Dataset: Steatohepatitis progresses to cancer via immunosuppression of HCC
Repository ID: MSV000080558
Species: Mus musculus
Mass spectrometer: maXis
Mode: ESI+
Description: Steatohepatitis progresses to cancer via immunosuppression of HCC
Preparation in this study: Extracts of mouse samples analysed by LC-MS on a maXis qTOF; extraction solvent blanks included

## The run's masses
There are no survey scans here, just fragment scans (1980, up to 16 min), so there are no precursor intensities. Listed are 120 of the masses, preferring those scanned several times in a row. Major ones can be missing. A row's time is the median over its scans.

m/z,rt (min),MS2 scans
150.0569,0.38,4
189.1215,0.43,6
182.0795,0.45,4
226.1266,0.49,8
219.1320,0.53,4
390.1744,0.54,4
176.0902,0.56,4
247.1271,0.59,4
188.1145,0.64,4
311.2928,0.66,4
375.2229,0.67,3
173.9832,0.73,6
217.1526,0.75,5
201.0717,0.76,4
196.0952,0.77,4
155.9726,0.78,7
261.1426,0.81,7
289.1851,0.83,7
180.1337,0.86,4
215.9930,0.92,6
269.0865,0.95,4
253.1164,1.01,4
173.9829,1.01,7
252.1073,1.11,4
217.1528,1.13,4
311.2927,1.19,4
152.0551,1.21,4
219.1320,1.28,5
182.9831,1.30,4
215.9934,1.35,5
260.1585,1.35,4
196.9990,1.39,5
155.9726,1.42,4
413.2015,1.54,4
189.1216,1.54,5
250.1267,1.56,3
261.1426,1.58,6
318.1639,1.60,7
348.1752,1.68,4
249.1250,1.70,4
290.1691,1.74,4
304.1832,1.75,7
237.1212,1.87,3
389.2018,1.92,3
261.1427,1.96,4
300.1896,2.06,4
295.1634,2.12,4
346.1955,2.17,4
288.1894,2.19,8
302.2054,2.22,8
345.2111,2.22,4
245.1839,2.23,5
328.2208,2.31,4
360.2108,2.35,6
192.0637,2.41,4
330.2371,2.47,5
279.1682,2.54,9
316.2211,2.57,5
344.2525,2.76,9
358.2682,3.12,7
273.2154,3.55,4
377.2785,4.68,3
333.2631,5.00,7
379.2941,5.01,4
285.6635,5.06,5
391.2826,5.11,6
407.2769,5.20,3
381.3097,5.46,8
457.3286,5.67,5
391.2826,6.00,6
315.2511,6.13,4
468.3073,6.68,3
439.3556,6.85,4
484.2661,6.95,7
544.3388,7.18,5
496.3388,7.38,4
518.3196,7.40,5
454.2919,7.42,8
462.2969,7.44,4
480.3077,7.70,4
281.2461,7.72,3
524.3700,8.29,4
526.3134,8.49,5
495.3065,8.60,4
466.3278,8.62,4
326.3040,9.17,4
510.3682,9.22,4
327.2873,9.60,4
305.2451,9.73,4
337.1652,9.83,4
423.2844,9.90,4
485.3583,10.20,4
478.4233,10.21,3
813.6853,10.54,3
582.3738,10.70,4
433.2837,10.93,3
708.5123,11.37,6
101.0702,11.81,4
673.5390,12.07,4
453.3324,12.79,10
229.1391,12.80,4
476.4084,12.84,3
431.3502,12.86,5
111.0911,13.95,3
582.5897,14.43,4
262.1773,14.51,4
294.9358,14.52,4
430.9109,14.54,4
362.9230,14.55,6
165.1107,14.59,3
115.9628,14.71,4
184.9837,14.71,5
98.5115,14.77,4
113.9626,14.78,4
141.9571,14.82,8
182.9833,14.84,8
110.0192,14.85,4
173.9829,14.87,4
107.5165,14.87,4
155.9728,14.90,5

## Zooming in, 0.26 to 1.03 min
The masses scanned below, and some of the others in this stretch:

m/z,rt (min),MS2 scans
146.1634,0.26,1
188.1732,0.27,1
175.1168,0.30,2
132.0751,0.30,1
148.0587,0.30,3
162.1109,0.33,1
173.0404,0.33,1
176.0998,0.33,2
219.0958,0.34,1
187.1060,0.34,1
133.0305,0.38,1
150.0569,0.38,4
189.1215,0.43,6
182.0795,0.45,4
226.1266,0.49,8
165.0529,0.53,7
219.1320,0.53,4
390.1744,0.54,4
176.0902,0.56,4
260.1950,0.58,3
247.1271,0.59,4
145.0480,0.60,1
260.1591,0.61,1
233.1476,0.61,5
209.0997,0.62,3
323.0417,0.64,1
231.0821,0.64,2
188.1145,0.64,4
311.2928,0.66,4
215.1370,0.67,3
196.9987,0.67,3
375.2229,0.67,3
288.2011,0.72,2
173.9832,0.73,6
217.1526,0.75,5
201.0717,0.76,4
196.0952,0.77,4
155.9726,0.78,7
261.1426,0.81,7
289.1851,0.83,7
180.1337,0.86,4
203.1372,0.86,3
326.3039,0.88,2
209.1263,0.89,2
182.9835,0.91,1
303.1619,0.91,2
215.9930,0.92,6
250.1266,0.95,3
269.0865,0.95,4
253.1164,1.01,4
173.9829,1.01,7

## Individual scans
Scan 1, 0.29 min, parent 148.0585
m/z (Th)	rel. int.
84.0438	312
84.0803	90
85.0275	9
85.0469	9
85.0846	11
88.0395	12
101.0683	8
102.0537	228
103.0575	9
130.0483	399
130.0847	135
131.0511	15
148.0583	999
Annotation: Ion formula C5H10NO4+; adduct and structure open. Confidence 1.00.
Peaks:
- 84.0438 C4H6NO+ (loss of CH2O2 + H2O)
- 102.0537 C4H8NO2+ (loss of CH2O2)
- 130.0483 C5H8NO3+ (loss of H2O)
- 148.0583 C5H10NO4+ (precursor)

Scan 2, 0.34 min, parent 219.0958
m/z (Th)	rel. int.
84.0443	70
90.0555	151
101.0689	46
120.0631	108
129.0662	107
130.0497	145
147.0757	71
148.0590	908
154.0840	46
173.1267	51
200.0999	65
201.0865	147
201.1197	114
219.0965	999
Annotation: Ion C8H15N2O5+, likely [M+H]+ of C8H14N2O5; structure open. Confidence 0.86.
Peaks:
- 84.0443 C4H6NO+
- 90.0555 C3H8NO2+
- 101.0689 C4H9N2O+
- 120.0631 C4H10NO3+ (loss of C4H5NO2)
- 129.0662 C5H9N2O2+ (loss of C3H6O3)
- 130.0497 C5H8NO3+ (loss of C3H7NO2)
- 147.0757 C5H11N2O3+ (loss of C3H4O2)
- 148.0590 C5H10NO4+ (loss of C3H5NO)
- 201.0865 C8H13N2O4+ (loss of H2O)
- 219.0965 C8H15N2O5+ (precursor)
Chance of each structure for C8H14N2O5 [M+H]+:
- Alanine glutamate, CC(N)C(=O)NC(CCC(=O)O)C(=O)O (47%)
- 2-(3-aminopropanoylamino)pentanedioic acid, NCCC(=O)NC(CCC(=O)O)C(=O)O (in silico) (3%)
- not listed (50%)

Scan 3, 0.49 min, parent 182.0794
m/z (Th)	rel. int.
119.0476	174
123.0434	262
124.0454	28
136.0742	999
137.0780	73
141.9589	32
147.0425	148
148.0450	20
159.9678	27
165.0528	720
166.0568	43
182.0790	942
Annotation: Tyrosine, C9H11NO3, [M+H]+, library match (level 2). SMILES NC(Cc1ccc(O)cc1)C(=O)O.
Peaks:
- 119.0476 C8H7O+ (loss of CH5NO2)
- 123.0434 C7H7O2+ (loss of C2H5NO)
- 136.0742 C8H10NO+ (loss of CH2O2)
- 147.0425 C9H7O2+ (loss of H2O + NH3)
- 165.0528 C9H9O3+ (loss of NH3)
- 182.0790 C9H12NO3+ (precursor)

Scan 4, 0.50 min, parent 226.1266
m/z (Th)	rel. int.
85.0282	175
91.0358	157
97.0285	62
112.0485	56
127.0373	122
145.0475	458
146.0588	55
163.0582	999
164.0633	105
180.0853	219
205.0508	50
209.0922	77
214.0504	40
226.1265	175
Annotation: Ion formula C8H20NO6+; adduct and structure open. Confidence 1.00.
Peaks:
- 85.0282 C4H5O2+
- 97.0285 C5H5O2+
- 127.0373 C6H7O3+
- 145.0475 C6H9O4+
- 163.0582 C6H11O5+
- 180.0853 C6H14NO5+ (loss of C2H6O)
- 226.1265 C8H20NO6+ (precursor)

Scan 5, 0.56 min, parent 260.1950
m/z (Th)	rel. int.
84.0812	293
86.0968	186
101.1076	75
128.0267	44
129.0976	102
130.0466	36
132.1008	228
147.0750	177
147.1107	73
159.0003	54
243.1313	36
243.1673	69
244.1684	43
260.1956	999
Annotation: C12H25N3O3, [M+H]+: Lysyl-Isoleucine or an isomer (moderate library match). CCC(C)C(NC(=O)C(N)CCCCN)C(=O)O The spectrum does not separate it from H-Lys-Leu-OH (CC(C)CC(NC(=O)C(N)CCCCN)C(=O)O).
Peaks:
- 84.0812 C5H10N+
- 86.0968 C5H12N+
- 101.1076 C5H13N2+
- 132.1008 C6H14NO2+
- 147.0750 C5H11N2O3+
- 147.1107 C6H15N2O2+
- 243.1673 C12H23N2O3+ (loss of NH3)
- 260.1956 C12H26N3O3+ (precursor)

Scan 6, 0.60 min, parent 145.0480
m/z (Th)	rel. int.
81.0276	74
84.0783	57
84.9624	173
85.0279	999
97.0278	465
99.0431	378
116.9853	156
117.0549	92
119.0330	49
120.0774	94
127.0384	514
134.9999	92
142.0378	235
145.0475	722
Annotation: Ion formula C6H9O4+; adduct and structure open. May be an in-source fragment. Confidence 1.00.
Peaks:
- 85.0279 C4H5O2+ (loss of C2H4O2)
- 97.0278 C5H5O2+ (loss of CH4O2)
- 99.0431 C5H7O2+ (loss of CH2O2)
- 117.0549 C5H9O3+ (loss of CO)
- 119.0330 C4H7O4+ (loss of C2H2)
- 127.0384 C6H7O3+ (loss of H2O)
- 145.0475 C6H9O4+ (precursor)

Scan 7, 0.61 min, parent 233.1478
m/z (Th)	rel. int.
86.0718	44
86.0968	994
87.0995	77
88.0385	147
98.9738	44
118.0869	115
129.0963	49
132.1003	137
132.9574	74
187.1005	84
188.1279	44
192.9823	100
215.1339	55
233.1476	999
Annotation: Ion C10H21N2O4+, likely [M+H]+ of C10H20N2O4; structure open. Confidence 0.82.
Peaks:
- 86.0968 C5H12N+
- 88.0385 C3H6NO2+
- 118.0869 C5H12NO2+
- 132.1003 C6H14NO2+
- 188.1279 C9H18NO3+ (loss of CH3NO)
- 233.1476 C10H21N2O4+ (precursor)

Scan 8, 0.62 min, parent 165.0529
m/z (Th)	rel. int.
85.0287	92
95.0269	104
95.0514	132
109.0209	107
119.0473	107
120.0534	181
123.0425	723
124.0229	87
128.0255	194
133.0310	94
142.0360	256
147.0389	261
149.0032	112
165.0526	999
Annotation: Comes out with scan 3, and together they fit one molecule, C9H11NO3, as [M+H]+ there and [M+H-NH3]+ here. So this ion is probably C9H9O3+.

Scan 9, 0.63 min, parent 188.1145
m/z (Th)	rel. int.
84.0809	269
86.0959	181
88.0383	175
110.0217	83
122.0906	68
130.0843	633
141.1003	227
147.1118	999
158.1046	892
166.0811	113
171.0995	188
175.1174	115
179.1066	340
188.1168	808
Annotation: Neutral losses: CH2O to 158.1046. By mass alone: 86.0959 C5H12N+, 84.0809 C5H10N+. Commonly read as 86.0959 (leucine or isoleucine immonium), 84.0809 (lysine or pipecolate immonium), though other structures fit.

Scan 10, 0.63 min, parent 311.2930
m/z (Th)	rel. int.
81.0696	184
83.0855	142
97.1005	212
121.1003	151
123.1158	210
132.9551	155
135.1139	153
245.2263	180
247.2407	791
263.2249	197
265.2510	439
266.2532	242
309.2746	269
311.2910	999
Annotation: Neutral losses: C2H6O to 265.2510. By mass alone: 97.1005 C7H13+, 83.0855 C6H11+.

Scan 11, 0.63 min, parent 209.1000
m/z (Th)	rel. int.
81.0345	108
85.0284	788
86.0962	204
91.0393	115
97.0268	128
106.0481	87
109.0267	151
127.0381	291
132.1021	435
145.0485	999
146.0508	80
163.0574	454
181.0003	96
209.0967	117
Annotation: Neutral losses: C2H6O to 163.0574. By mass alone: 86.0962 C5H12N+, 81.0345 C5H5O+. Commonly read as 86.0962 (leucine or isoleucine immonium), though other structures fit.

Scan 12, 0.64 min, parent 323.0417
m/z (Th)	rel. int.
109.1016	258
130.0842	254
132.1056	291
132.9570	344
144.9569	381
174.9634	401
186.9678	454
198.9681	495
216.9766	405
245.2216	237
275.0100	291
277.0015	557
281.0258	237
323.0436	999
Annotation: Neutral losses: C2H6O to 277.0015. By mass alone: 109.1016 C8H13+.

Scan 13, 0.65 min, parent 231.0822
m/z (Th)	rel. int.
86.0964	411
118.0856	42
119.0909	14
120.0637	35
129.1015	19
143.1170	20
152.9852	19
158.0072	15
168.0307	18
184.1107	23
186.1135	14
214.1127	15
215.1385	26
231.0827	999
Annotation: By mass alone: 120.0637 C4H10NO3+, 86.0964 C5H12N+. Commonly read as 86.0964 (leucine or isoleucine immonium), though other structures fit.

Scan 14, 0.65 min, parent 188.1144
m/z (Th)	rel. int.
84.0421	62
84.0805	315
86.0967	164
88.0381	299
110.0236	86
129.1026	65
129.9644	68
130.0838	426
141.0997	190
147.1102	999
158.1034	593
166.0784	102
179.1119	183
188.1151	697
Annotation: Neutral losses: CH2O to 158.1034. By mass alone: 147.1102 C6H15N2O2+, 86.0967 C5H12N+, 84.0805 C5H10N+. Commonly read as 86.0967 (leucine or isoleucine immonium), 84.0805 (lysine or pipecolate immonium), though other structures fit.

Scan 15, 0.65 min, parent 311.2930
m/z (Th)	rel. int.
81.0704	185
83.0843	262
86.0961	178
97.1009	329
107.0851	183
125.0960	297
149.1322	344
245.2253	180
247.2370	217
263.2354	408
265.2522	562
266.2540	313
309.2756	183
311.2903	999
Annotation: Neutral losses: C2H6O to 265.2522. By mass alone: 97.1009 C7H13+, 86.0961 C5H12N+, 83.0843 C6H11+, 81.0704 C6H9+. Commonly read as 86.0961 (leucine or isoleucine immonium), though other structures fit.

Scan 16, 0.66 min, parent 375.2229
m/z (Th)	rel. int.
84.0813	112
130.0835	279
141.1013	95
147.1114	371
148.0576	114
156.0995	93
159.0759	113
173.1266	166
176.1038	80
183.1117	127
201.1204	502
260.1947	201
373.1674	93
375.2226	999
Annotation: Ion formula probably C21H31N2O4+. A better scan would help confirm this. Confidence 0.75.
Peaks:
- 84.0813 C5H10N+
- 141.1013 C7H13N2O+
- 147.1114 C6H15N2O2+
- 148.0576 C5H10NO4+
- 156.0995 C8H14NO2+
- 159.0759 C6H11N2O3+
- 173.1266 C8H17N2O2+
- 183.1117 C9H15N2O2+
- 201.1204 C9H17N2O3+
- 375.2226 C21H31N2O4+ (precursor)

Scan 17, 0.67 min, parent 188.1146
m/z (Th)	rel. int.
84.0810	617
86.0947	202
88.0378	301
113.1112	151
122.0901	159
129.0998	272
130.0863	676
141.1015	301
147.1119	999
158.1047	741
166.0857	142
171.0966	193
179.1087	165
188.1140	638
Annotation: Neutral losses: CH2O to 158.1047. By mass alone: 86.0947 C5H12N+, 84.0810 C5H10N+. Commonly read as 86.0947 (leucine or isoleucine immonium), 84.0810 (lysine or pipecolate immonium), though other structures fit.

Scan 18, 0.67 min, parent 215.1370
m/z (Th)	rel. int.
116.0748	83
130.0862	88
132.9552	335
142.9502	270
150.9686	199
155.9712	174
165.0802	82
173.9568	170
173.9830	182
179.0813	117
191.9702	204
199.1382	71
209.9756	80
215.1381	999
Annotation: Ion formula probably C10H19N2O3+. A better scan would help confirm this. Some main peaks are unassigned, so the spectrum may be mixed.

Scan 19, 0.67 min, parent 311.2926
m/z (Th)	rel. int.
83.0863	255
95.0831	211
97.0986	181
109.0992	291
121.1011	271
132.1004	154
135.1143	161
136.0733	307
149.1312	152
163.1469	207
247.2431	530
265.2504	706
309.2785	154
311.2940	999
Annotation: Ion C20H39O2+, likely [M+H]+ of C20H38O2; structure open. Confidence 0.75.
Peaks:
- 83.0863 C6H11+
- 95.0831 C7H11+
- 109.0992 C8H13+
- 121.1011 C9H13+
- 135.1143 C10H15+
- 149.1312 C11H17+
- 163.1469 C12H19+
- 247.2431 C18H31+
- 265.2504 C18H33O+ (loss of C2H6O)
- 311.2940 C20H39O2+ (precursor)

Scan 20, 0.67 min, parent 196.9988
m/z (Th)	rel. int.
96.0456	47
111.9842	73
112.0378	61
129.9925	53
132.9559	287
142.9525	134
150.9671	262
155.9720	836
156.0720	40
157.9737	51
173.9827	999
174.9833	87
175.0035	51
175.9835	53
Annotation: Likely inorganic or metal-containing ion. Confidence 0.80.

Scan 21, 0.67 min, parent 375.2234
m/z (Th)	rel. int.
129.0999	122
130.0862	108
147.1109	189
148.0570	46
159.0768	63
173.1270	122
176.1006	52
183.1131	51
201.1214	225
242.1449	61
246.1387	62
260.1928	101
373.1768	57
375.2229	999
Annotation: Ion formula probably C21H31N2O4+. A better scan would help confirm this. Confidence 0.77.
Peaks:
- 129.0999 C6H13N2O+
- 130.0862 C6H12NO2+
- 147.1109 C6H15N2O2+
- 159.0768 C6H11N2O3+
- 173.1270 C8H17N2O2+
- 183.1131 C9H15N2O2+
- 201.1214 C9H17N2O3+
- 375.2229 C21H31N2O4+ (precursor)

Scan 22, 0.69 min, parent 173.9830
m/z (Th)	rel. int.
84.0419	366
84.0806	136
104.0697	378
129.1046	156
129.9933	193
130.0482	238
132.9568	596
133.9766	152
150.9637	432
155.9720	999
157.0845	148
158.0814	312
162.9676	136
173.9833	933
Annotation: Ion formula probably C5H4NO4S+. A better scan would help confirm this. Some main peaks are unassigned, so the spectrum may be mixed.

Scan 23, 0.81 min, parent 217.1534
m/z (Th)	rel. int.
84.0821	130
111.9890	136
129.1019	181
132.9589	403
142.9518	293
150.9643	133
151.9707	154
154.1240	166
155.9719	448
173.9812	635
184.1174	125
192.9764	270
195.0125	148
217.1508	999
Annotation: Ion formula C10H21N2O3+; adduct and structure open. A better scan would help confirm this. Some main peaks are unassigned, so the spectrum may be mixed.

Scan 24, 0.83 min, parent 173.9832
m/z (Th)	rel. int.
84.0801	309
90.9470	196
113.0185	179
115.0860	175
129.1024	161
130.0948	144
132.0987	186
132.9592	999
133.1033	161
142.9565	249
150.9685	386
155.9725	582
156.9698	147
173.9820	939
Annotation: Neutral losses: H2O to 155.9725.

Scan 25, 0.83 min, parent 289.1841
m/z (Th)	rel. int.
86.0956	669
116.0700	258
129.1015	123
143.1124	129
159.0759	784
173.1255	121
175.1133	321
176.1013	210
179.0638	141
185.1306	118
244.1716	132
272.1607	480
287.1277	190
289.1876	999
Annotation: Formula candidates: C12H25N4O4+ 0.14. By mass alone: 116.0700 C5H10NO2+, 86.0956 C5H12N+. Commonly read as 86.0956 (leucine or isoleucine immonium), though other structures fit.

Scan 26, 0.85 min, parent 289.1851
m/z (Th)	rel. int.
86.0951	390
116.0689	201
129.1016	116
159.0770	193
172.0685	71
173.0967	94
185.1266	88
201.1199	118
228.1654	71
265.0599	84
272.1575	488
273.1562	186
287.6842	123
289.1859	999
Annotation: Ion formula probably C12H25N4O4+. Confidence 0.59. Likely class: Carboxylic acids and derivatives.
Peaks:
- 86.0951 C5H12N+
- 116.0689 C5H10NO2+
- 129.1016 C6H13N2O+
- 159.0770 C6H11N2O3+
- 185.1266 C9H17N2O2+
- 201.1199 C9H17N2O3+ (loss of C3H8N2O)
- 272.1575 C12H22N3O4+ (loss of NH3)
- 273.1562 C11H21N4O4+ (loss of CH4)
- 289.1859 C12H25N4O4+ (precursor)

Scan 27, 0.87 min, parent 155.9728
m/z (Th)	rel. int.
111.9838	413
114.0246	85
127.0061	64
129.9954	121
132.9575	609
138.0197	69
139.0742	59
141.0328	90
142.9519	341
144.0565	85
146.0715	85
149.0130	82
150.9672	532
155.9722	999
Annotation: Likely inorganic or metal-containing ion. Confidence 0.80.

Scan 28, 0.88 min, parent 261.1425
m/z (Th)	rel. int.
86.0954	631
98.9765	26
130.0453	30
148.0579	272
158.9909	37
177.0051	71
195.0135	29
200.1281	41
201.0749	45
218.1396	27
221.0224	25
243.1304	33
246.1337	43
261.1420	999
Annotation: Ion C11H21N2O5+, likely [M+H]+ of C11H20N2O5; structure open. Confidence 0.92. Likely class: Carboxylic acids and derivatives.
Peaks:
- 86.0954 C5H12N+
- 148.0579 C5H10NO4+
- 200.1281 C10H18NO3+ (loss of CH3NO2)
- 201.0749 C9H13O5+ (loss of C2H8N2)
- 218.1396 C10H20NO4+ (loss of HNCO)
- 243.1304 C11H19N2O4+ (loss of H2O)
- 261.1420 C11H21N2O5+ (precursor)

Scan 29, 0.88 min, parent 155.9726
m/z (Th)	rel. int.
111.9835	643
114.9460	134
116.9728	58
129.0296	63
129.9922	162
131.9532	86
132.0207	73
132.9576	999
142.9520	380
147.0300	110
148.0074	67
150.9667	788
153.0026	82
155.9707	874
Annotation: Likely inorganic or metal-containing ion. Confidence 0.80.

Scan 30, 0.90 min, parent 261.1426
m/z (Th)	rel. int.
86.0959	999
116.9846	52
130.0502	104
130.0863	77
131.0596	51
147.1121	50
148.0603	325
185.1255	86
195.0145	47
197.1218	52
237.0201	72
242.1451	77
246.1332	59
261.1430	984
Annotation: Ion C11H21N2O5+, likely [M+H]+ of C11H20N2O5; structure open. Confidence 0.90. Likely class: Carboxylic acids and derivatives.
Peaks:
- 86.0959 C5H12N+
- 130.0502 C5H8NO3+
- 130.0863 C6H12NO2+
- 131.0596 C8H7N2+
- 147.1121 C6H15N2O2+
- 148.0603 C5H10NO4+
- 185.1255 C9H17N2O2+ (loss of C2H4O3)
- 261.1430 C11H21N2O5+ (precursor)

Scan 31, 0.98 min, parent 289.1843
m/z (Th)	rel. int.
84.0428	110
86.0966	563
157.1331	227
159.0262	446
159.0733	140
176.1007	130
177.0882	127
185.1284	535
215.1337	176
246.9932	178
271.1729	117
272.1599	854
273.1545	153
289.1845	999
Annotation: Formula only (level 4): C12H24N4O4, [M+H]+.
Peaks:
- 84.0428 C4H6NO+
- 86.0966 C5H12N+
- 157.1331 C8H17N2O+
- 176.1007 C6H14N3O3+
- 185.1284 C9H17N2O2+
- 271.1729 C12H23N4O3+ (loss of H2O)
- 272.1599 C12H22N3O4+ (loss of NH3)
- 273.1545 C11H21N4O4+ (loss of CH4)
- 289.1845 C12H25N4O4+ (precursor)

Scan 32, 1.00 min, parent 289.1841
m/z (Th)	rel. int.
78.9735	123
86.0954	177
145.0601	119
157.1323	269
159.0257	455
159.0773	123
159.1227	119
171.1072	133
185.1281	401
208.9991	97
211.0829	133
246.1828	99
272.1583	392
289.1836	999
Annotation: Neutral losses: NH3 to 272.1583. By mass alone: 86.0954 C5H12N+. Commonly read as 86.0954 (leucine or isoleucine immonium), though other structures fit.

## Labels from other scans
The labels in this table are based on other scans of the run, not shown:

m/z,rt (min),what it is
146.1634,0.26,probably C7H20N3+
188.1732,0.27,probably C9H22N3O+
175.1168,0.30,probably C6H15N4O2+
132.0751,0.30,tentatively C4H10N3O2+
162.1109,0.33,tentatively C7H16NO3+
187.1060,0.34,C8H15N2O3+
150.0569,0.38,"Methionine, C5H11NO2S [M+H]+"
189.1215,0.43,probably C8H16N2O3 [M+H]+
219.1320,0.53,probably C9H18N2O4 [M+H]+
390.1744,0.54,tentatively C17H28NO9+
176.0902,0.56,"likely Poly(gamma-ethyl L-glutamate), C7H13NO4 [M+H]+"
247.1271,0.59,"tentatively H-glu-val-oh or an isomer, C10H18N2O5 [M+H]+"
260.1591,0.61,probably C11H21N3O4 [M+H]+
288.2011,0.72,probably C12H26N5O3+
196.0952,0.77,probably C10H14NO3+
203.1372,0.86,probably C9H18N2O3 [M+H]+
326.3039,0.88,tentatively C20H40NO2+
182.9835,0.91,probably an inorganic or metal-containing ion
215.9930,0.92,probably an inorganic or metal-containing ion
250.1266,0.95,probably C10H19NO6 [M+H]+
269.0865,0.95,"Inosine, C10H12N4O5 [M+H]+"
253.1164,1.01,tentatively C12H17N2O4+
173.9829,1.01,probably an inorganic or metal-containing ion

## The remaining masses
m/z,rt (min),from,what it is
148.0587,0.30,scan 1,C5H10NO4+
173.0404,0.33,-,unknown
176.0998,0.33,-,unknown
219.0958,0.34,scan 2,probably C8H14N2O5 [M+H]+
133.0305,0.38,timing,probably [M+H-NH3]+ of the molecule that gives 150.0569 (Methionine)
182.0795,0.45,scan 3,"putatively Tyrosine, C9H11NO3 [M+H]+"
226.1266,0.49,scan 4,C8H20NO6+
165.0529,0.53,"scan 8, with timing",probably [M+H-NH3]+ of the molecule that gives 182.0795 (putatively Tyrosine)
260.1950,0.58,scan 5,"tentatively Lysyl-Isoleucine or an isomer, C12H25N3O3 [M+H]+"
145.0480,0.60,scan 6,C6H9O4+
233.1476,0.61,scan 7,probably C10H20N2O4 [M+H]+
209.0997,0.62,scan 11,unknown
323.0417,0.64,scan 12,unknown
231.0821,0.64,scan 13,unknown
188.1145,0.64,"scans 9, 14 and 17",unknown
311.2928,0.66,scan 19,probably C20H38O2 [M+H]+
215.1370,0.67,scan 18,tentatively C10H19N2O3+ (the spectrum may be mixed)
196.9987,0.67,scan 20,probably an inorganic or metal-containing ion
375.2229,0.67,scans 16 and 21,tentatively C21H31N2O4+
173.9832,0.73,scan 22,tentatively C5H4NO4S+ (the spectrum may be mixed)
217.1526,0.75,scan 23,probably C10H21N2O3+ (the spectrum may be mixed)
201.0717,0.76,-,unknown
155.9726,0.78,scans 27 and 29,probably an inorganic or metal-containing ion
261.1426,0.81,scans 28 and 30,probably C11H20N2O5 [M+H]+
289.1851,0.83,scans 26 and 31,probably C12H24N4O4 [M+H]+
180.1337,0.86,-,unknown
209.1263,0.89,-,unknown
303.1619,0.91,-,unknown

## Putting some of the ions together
- At 0.38 min, 2 masses probably come from one molecule, Methionine (C5H11NO2S): 150.0569 [M+H]+ and 133.0305 [M+H-NH3]+.
- At 0.45 min, 2 masses probably come from one molecule, putatively Tyrosine (C9H11NO3): 182.0795 [M+H]+ and 165.0529 [M+H-NH3]+.